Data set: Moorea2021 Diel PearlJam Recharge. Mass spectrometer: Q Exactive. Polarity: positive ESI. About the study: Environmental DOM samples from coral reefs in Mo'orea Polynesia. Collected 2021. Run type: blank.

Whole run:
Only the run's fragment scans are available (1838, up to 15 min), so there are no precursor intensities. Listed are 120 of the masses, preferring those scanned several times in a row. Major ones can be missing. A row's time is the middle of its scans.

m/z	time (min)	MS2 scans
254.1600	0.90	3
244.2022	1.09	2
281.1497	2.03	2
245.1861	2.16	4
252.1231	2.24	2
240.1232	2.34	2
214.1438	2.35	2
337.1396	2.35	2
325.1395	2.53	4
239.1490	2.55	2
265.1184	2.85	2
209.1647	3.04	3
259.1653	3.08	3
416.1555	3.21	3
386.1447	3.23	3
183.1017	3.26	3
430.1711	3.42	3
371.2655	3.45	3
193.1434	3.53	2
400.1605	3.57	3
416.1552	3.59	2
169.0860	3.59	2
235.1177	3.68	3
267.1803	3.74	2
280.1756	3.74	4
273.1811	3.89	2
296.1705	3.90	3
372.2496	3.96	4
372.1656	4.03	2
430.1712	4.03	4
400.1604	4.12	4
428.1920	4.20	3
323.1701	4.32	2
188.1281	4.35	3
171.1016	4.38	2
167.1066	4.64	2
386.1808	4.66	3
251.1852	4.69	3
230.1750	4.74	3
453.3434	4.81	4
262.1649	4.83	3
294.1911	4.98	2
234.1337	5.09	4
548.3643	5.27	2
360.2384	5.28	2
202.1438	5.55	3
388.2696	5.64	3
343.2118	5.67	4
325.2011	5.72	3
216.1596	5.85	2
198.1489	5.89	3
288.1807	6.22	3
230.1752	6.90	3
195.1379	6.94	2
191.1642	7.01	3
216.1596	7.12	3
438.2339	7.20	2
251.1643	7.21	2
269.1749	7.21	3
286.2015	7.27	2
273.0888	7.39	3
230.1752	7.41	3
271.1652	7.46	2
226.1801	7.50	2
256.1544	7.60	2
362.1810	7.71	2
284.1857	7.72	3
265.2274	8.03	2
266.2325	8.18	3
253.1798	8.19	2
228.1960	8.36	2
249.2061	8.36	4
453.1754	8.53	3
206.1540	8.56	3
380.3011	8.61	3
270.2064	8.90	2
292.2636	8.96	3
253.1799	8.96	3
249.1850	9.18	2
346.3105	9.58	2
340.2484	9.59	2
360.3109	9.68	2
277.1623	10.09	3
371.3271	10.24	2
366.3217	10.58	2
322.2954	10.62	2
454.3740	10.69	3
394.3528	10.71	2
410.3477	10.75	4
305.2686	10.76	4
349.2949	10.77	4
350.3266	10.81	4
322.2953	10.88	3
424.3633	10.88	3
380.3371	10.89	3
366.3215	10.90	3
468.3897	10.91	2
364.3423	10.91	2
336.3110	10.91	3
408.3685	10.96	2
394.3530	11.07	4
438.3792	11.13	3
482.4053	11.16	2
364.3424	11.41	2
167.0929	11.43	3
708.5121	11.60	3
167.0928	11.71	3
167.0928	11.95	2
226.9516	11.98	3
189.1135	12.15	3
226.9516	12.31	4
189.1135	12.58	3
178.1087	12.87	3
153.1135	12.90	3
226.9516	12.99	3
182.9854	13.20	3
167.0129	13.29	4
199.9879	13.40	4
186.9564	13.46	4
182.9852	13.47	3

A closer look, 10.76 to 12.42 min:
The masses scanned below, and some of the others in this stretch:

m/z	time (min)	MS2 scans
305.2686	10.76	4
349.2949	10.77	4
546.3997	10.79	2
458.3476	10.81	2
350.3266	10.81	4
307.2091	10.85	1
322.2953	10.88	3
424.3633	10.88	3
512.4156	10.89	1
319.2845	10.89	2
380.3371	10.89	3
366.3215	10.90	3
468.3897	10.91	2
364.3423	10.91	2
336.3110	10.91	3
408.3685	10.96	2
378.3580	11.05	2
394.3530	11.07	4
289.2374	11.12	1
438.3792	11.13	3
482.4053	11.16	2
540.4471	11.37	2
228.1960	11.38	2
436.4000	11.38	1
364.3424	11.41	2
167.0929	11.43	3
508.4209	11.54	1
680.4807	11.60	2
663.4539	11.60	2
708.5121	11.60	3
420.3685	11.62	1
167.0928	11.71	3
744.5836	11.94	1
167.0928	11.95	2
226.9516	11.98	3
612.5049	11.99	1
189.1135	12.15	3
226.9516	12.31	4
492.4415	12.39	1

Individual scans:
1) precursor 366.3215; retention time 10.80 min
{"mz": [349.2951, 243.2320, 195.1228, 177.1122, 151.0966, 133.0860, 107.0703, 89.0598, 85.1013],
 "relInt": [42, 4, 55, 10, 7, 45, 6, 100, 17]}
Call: Ion C19H44NO5+, likely [M+NH4]+ of C19H40O5; structure open. Class: Organooxygen compounds.
Peaks:
  85.1013 C6H13+
  107.0703 C4H11O3+
  151.0966 C6H15O4+
  195.1228 C8H19O5+
  349.2951 C19H41O5+
Possible structures for C19H40O5 [M+NH4]+ (probability):
  0.49 2-[2-[2-(2-undecoxyethoxy)ethoxy]ethoxy]ethanol, CCCCCCCCCCCOCCOCCOCCOCCO
  0.51 none of these

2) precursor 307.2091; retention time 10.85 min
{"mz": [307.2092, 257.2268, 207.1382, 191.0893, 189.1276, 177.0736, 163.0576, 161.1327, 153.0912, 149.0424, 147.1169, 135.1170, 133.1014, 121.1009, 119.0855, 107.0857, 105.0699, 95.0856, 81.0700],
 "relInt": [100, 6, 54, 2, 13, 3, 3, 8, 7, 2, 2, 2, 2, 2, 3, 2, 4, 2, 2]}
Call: Low-mass fragments fit 161.1327 C12H17+, 119.0855 C9H11+, 105.0699 C8H9+.

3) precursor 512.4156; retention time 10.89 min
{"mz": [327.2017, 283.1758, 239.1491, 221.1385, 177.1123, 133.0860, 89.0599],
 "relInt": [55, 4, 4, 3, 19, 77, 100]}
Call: Ion C26H58NO8+, likely [M+NH4]+ of C26H54O8; structure open. Class: Organooxygen compounds.
Peaks:
  89.0599 C4H9O2+
  133.0860 C6H13O3+
  177.1123 C8H17O4+
  239.1491 C10H23O6+
  327.2017 C14H31O8+

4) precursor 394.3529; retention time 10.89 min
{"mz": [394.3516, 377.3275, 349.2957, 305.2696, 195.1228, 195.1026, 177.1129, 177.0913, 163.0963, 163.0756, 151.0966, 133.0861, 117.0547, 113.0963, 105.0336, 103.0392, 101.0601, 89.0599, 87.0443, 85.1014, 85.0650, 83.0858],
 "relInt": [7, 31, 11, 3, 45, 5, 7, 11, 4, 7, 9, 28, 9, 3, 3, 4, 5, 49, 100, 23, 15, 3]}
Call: Ion C21H48NO5+, likely [M+NH4]+ of C21H44O5; structure open. Class: Organooxygen compounds.
Peaks:
  85.0650 C5H9O+
  85.1014 C6H13+
  87.0443 C4H7O2+
  101.0601 C5H9O2+
  117.0547 C5H9O3+
  151.0966 C6H15O4+
  195.1228 C8H19O5+
  349.2957 C19H41O5+
  377.3275 C21H45O5+
  394.3516 precursor
Possible structures for C21H44O5 [M+NH4]+ (probability):
  0.39 2-[2-[2-(2-tridecoxyethoxy)ethoxy]ethoxy]ethanol, CCCCCCCCCCCCCOCCOCCOCCOCCO
  0.11 2-[2-[2-[2-(11-methyldodecoxy)ethoxy]ethoxy]ethoxy]ethanol, CC(C)CCCCCCCCCCOCCOCCOCCOCCO
  0.03 CCCCCCCCCC(C)CCOCCOCCOCCOCCO (in silico)
  0.47 none of these

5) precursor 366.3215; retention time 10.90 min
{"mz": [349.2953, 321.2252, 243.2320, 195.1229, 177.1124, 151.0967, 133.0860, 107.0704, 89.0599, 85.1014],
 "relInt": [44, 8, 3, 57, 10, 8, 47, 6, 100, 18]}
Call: Ion C19H44NO5+, likely [M+NH4]+ of C19H40O5; structure open. Class: Organooxygen compounds.
Peaks:
  85.1014 C6H13+
  107.0704 C4H11O3+
  151.0967 C6H15O4+
  195.1229 C8H19O5+
  349.2953 C19H41O5+
Possible structures for C19H40O5 [M+NH4]+ (probability):
  0.49 2-[2-[2-(2-undecoxyethoxy)ethoxy]ethoxy]ethanol, CCCCCCCCCCCOCCOCCOCCOCCO
  0.51 none of these

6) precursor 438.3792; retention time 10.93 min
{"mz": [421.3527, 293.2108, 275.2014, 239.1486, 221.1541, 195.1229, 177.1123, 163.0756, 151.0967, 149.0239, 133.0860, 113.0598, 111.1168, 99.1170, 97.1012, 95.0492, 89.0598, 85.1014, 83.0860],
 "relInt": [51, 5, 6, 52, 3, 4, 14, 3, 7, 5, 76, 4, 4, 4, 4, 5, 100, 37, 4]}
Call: Ion C23H52NO6+, likely [M+NH4]+ of C23H48O6; structure open. Class: Organooxygen compounds.
Peaks:
  83.0860 C6H11+
  85.1014 C6H13+
  95.0492 C6H7O+
  113.0598 C6H9O2+
  151.0967 C6H15O4+
  195.1229 C8H19O5+
  239.1486 C10H23O6+
  421.3527 C23H49O6+

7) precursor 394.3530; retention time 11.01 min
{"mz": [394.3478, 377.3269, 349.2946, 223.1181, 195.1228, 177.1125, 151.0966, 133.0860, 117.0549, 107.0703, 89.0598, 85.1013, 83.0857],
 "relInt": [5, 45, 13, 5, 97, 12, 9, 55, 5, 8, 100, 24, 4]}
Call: Ion C21H48NO5+, likely [M+NH4]+ of C21H44O5; structure open. Class: Organooxygen compounds.
Peaks:
  85.1013 C6H13+
  107.0703 C4H11O3+
  117.0549 C5H9O3+
  151.0966 C6H15O4+
  195.1228 C8H19O5+
  349.2946 C19H41O5+
  377.3269 C21H45O5+
Possible structures for C21H44O5 [M+NH4]+ (probability):
  0.13 2-[2-[2-(2-tridecoxyethoxy)ethoxy]ethoxy]ethanol, CCCCCCCCCCCCCOCCOCCOCCOCCO
  0.06 2-[2-[2-(2-tridecan-7-yloxyethoxy)ethoxy]ethoxy]ethanol, CCCCCCC(CCCCCC)OCCOCCOCCOCCO
  0.04 CCCCCCCCCCCC(C)OCCOCCOCCOCCO (in silico)
  0.77 none of these

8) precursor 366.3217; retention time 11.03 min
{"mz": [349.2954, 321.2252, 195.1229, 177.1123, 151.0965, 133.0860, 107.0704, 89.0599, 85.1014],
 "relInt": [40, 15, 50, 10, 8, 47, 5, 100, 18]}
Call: Ion C19H44NO5+, likely [M+NH4]+ of C19H40O5; structure open. Class: Organooxygen compounds.
Peaks:
  85.1014 C6H13+
  107.0704 C4H11O3+
  151.0965 C6H15O4+
  195.1229 C8H19O5+
  349.2954 C19H41O5+
Possible structures for C19H40O5 [M+NH4]+ (probability):
  0.49 2-[2-[2-(2-undecoxyethoxy)ethoxy]ethoxy]ethanol, CCCCCCCCCCCOCCOCCOCCOCCO
  0.51 none of these

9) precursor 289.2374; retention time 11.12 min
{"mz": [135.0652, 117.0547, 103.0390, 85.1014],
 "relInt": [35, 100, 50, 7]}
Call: Ion C16H33O4+, likely [M+H]+ of C16H32O4; structure open.
Peaks:
  85.1014 C6H13+
  103.0390 C4H7O3+
  117.0547 C5H9O3+
  135.0652 C5H11O4+

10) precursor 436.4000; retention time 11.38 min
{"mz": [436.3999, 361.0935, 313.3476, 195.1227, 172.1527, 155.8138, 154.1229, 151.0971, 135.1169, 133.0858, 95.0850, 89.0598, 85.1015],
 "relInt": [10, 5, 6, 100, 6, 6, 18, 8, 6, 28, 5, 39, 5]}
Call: Ion C24H54NO5+, likely [M+NH4]+ of C24H50O5; structure open. Class: Organooxygen compounds.
Peaks:
  85.1015 C6H13+
  95.0850 C7H11+
  135.1169 C10H15+
  151.0971 C6H15O4+
  154.1229 C9H16NO+
  195.1227 C8H19O5+
  313.3476 C21H45O+
  436.3999 precursor
Possible structures for C24H50O5 [M+NH4]+ (probability):
  0.51 2-[2-[2-(2-hexadecoxyethoxy)ethoxy]ethoxy]ethanol, CCCCCCCCCCCCCCCCOCCOCCOCCOCCO
  0.49 none of these

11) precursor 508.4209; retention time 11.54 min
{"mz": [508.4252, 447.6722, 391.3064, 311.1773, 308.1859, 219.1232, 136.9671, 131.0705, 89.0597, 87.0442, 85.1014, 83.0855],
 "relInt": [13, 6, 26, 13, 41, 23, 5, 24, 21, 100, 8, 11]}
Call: Low-mass fragments fit 131.0705 C6H11O3+, 89.0597 C4H9O2+, 87.0442 C4H7O2+, 85.1014 C6H13+, 83.0855 C6H11+.

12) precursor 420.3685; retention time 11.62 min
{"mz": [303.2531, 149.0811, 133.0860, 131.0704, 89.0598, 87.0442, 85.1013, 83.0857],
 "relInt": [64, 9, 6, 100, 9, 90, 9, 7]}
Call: Ion C23H50NO5+, likely [M+NH4]+ of C23H46O5; structure open.
Peaks:
  83.0857 C6H11+
  85.1013 C6H13+
  87.0442 C4H7O2+
  131.0704 C6H11O3+
  149.0811 C6H13O4+
  303.2531 C17H35O4+

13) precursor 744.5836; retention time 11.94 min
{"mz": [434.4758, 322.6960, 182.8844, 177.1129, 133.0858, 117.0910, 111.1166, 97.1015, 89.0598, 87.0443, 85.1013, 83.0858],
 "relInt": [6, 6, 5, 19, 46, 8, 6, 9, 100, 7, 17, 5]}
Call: [M+NH4]+ of C38H78O12; a weak lead is CCCCCCCCCCCCCCCCOCCOCCOCCOCCOCCOCCOCCOCCOCCOCCOCCO or something close to it. Class: Organooxygen compounds.
Peaks:
  83.0858 C6H11+
  85.1013 C6H13+
  87.0443 C4H7O2+
  89.0598 C4H9O2+
  97.1015 C7H13+
  111.1166 C8H15+
  117.0910 C6H13O2+
  133.0858 C6H13O3+
  177.1129 C8H17O4+

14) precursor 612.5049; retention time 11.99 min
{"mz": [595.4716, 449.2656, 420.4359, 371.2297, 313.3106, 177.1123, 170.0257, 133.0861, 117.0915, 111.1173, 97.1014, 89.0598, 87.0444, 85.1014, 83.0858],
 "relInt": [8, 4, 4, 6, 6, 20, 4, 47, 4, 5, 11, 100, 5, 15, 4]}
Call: [M+NH4]+ of C32H66O9; a weak lead is CCCCCCCCCCCCCCCCOCCOCCOCCOCCOCCOCCOCCOCCO or something close to it. Class: Organooxygen compounds.
Peaks:
  85.1014 C6H13+
  87.0444 C4H7O2+
  97.1014 C7H13+
  111.1173 C8H15+
  117.0915 C6H13O2+
  313.3106 C20H41O2+

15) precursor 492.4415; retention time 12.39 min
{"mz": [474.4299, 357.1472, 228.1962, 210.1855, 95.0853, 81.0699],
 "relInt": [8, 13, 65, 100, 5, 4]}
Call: Lipid Cer 31:3;O2 (C31H57NO3, [M+H]+); chains and positions are not fixed.
Peaks:
  95.0853 C7H11+
  210.1855 C13H24NO+
  228.1962 C13H26NO2+
  474.4299 C31H56NO2+

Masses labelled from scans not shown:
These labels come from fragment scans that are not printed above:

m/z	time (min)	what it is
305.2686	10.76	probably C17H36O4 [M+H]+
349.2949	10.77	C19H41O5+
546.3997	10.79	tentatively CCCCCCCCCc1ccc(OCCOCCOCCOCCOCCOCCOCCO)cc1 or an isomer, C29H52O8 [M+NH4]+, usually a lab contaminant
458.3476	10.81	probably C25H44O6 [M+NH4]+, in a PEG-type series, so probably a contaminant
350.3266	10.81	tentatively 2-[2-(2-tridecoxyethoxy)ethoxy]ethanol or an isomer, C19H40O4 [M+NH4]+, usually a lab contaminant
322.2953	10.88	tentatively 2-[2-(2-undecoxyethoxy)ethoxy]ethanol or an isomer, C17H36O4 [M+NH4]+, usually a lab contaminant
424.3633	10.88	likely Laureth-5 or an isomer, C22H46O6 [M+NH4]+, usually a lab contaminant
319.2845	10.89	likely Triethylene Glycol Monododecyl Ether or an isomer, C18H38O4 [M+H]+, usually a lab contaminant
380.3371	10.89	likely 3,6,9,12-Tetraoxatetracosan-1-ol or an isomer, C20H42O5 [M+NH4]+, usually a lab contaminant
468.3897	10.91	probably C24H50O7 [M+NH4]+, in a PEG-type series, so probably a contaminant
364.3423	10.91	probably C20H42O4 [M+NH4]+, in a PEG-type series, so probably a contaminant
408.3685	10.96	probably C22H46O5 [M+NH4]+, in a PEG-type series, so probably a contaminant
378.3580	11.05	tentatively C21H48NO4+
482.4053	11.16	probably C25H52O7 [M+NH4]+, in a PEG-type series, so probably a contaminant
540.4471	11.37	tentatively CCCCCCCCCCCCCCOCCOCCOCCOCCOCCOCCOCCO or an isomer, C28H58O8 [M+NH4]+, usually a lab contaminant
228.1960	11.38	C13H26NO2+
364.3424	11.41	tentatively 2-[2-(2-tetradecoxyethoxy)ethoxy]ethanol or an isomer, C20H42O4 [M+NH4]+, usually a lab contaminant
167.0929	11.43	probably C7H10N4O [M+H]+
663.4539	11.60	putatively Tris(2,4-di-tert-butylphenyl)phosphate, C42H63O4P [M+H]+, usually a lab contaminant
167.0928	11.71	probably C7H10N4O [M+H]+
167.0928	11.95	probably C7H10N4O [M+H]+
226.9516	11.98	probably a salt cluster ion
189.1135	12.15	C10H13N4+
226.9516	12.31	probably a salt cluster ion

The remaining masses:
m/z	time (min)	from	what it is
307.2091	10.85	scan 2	unlabelled
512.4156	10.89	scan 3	probably C26H54O8 [M+NH4]+, in a PEG-type series, so probably a contaminant
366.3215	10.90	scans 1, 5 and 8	probably C19H40O5 [M+NH4]+, in a PEG-type series, so probably a contaminant
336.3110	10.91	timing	probably [M+NH4]+ of the molecule that gives 319.2845 (likely Triethylene Glycol Monododecyl Ether or an isomer), usually a lab contaminant
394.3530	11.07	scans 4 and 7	probably C21H44O5 [M+NH4]+, in a PEG-type series, so probably a contaminant
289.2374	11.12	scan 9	probably C16H32O4 [M+H]+
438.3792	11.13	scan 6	probably C23H48O6 [M+NH4]+, in a PEG-type series, so probably a contaminant
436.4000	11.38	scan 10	probably C24H50O5 [M+NH4]+
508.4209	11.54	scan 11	unlabelled
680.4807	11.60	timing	probably [M+NH4]+ of the molecule that gives 663.4539 (putatively Tris(2,4-di-tert-butylphenyl)phosphate), usually a lab contaminant
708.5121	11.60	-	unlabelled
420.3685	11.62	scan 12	probably C23H46O5 [M+NH4]+
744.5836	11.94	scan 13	tentatively CCCCCCCCCCCCCCCCOCCOCCOCCOCCOCCOCCOCCOCCOCCOCCOCCO or an isomer, C38H78O12 [M+NH4]+, usually a lab contaminant
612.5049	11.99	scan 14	tentatively CCCCCCCCCCCCCCCCOCCOCCOCCOCCOCCOCCOCCOCCO or an isomer, C32H66O9 [M+NH4]+, usually a lab contaminant
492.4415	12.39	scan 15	Cer 31:3;O2, C31H57NO3 [M+H]+

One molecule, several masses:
- At 10.89 min, 2 masses probably come from one molecule, likely Triethylene Glycol Monododecyl Ether or an isomer (C18H38O4), usually a lab contaminant: 319.2845 [M+H]+ and 336.3110 [M+NH4]+.
- At 11.60 min, 2 masses probably come from one molecule, putatively Tris(2,4-di-tert-butylphenyl)phosphate (C42H63O4P), usually a lab contaminant: 663.4539 [M+H]+ and 680.4807 [M+NH4]+.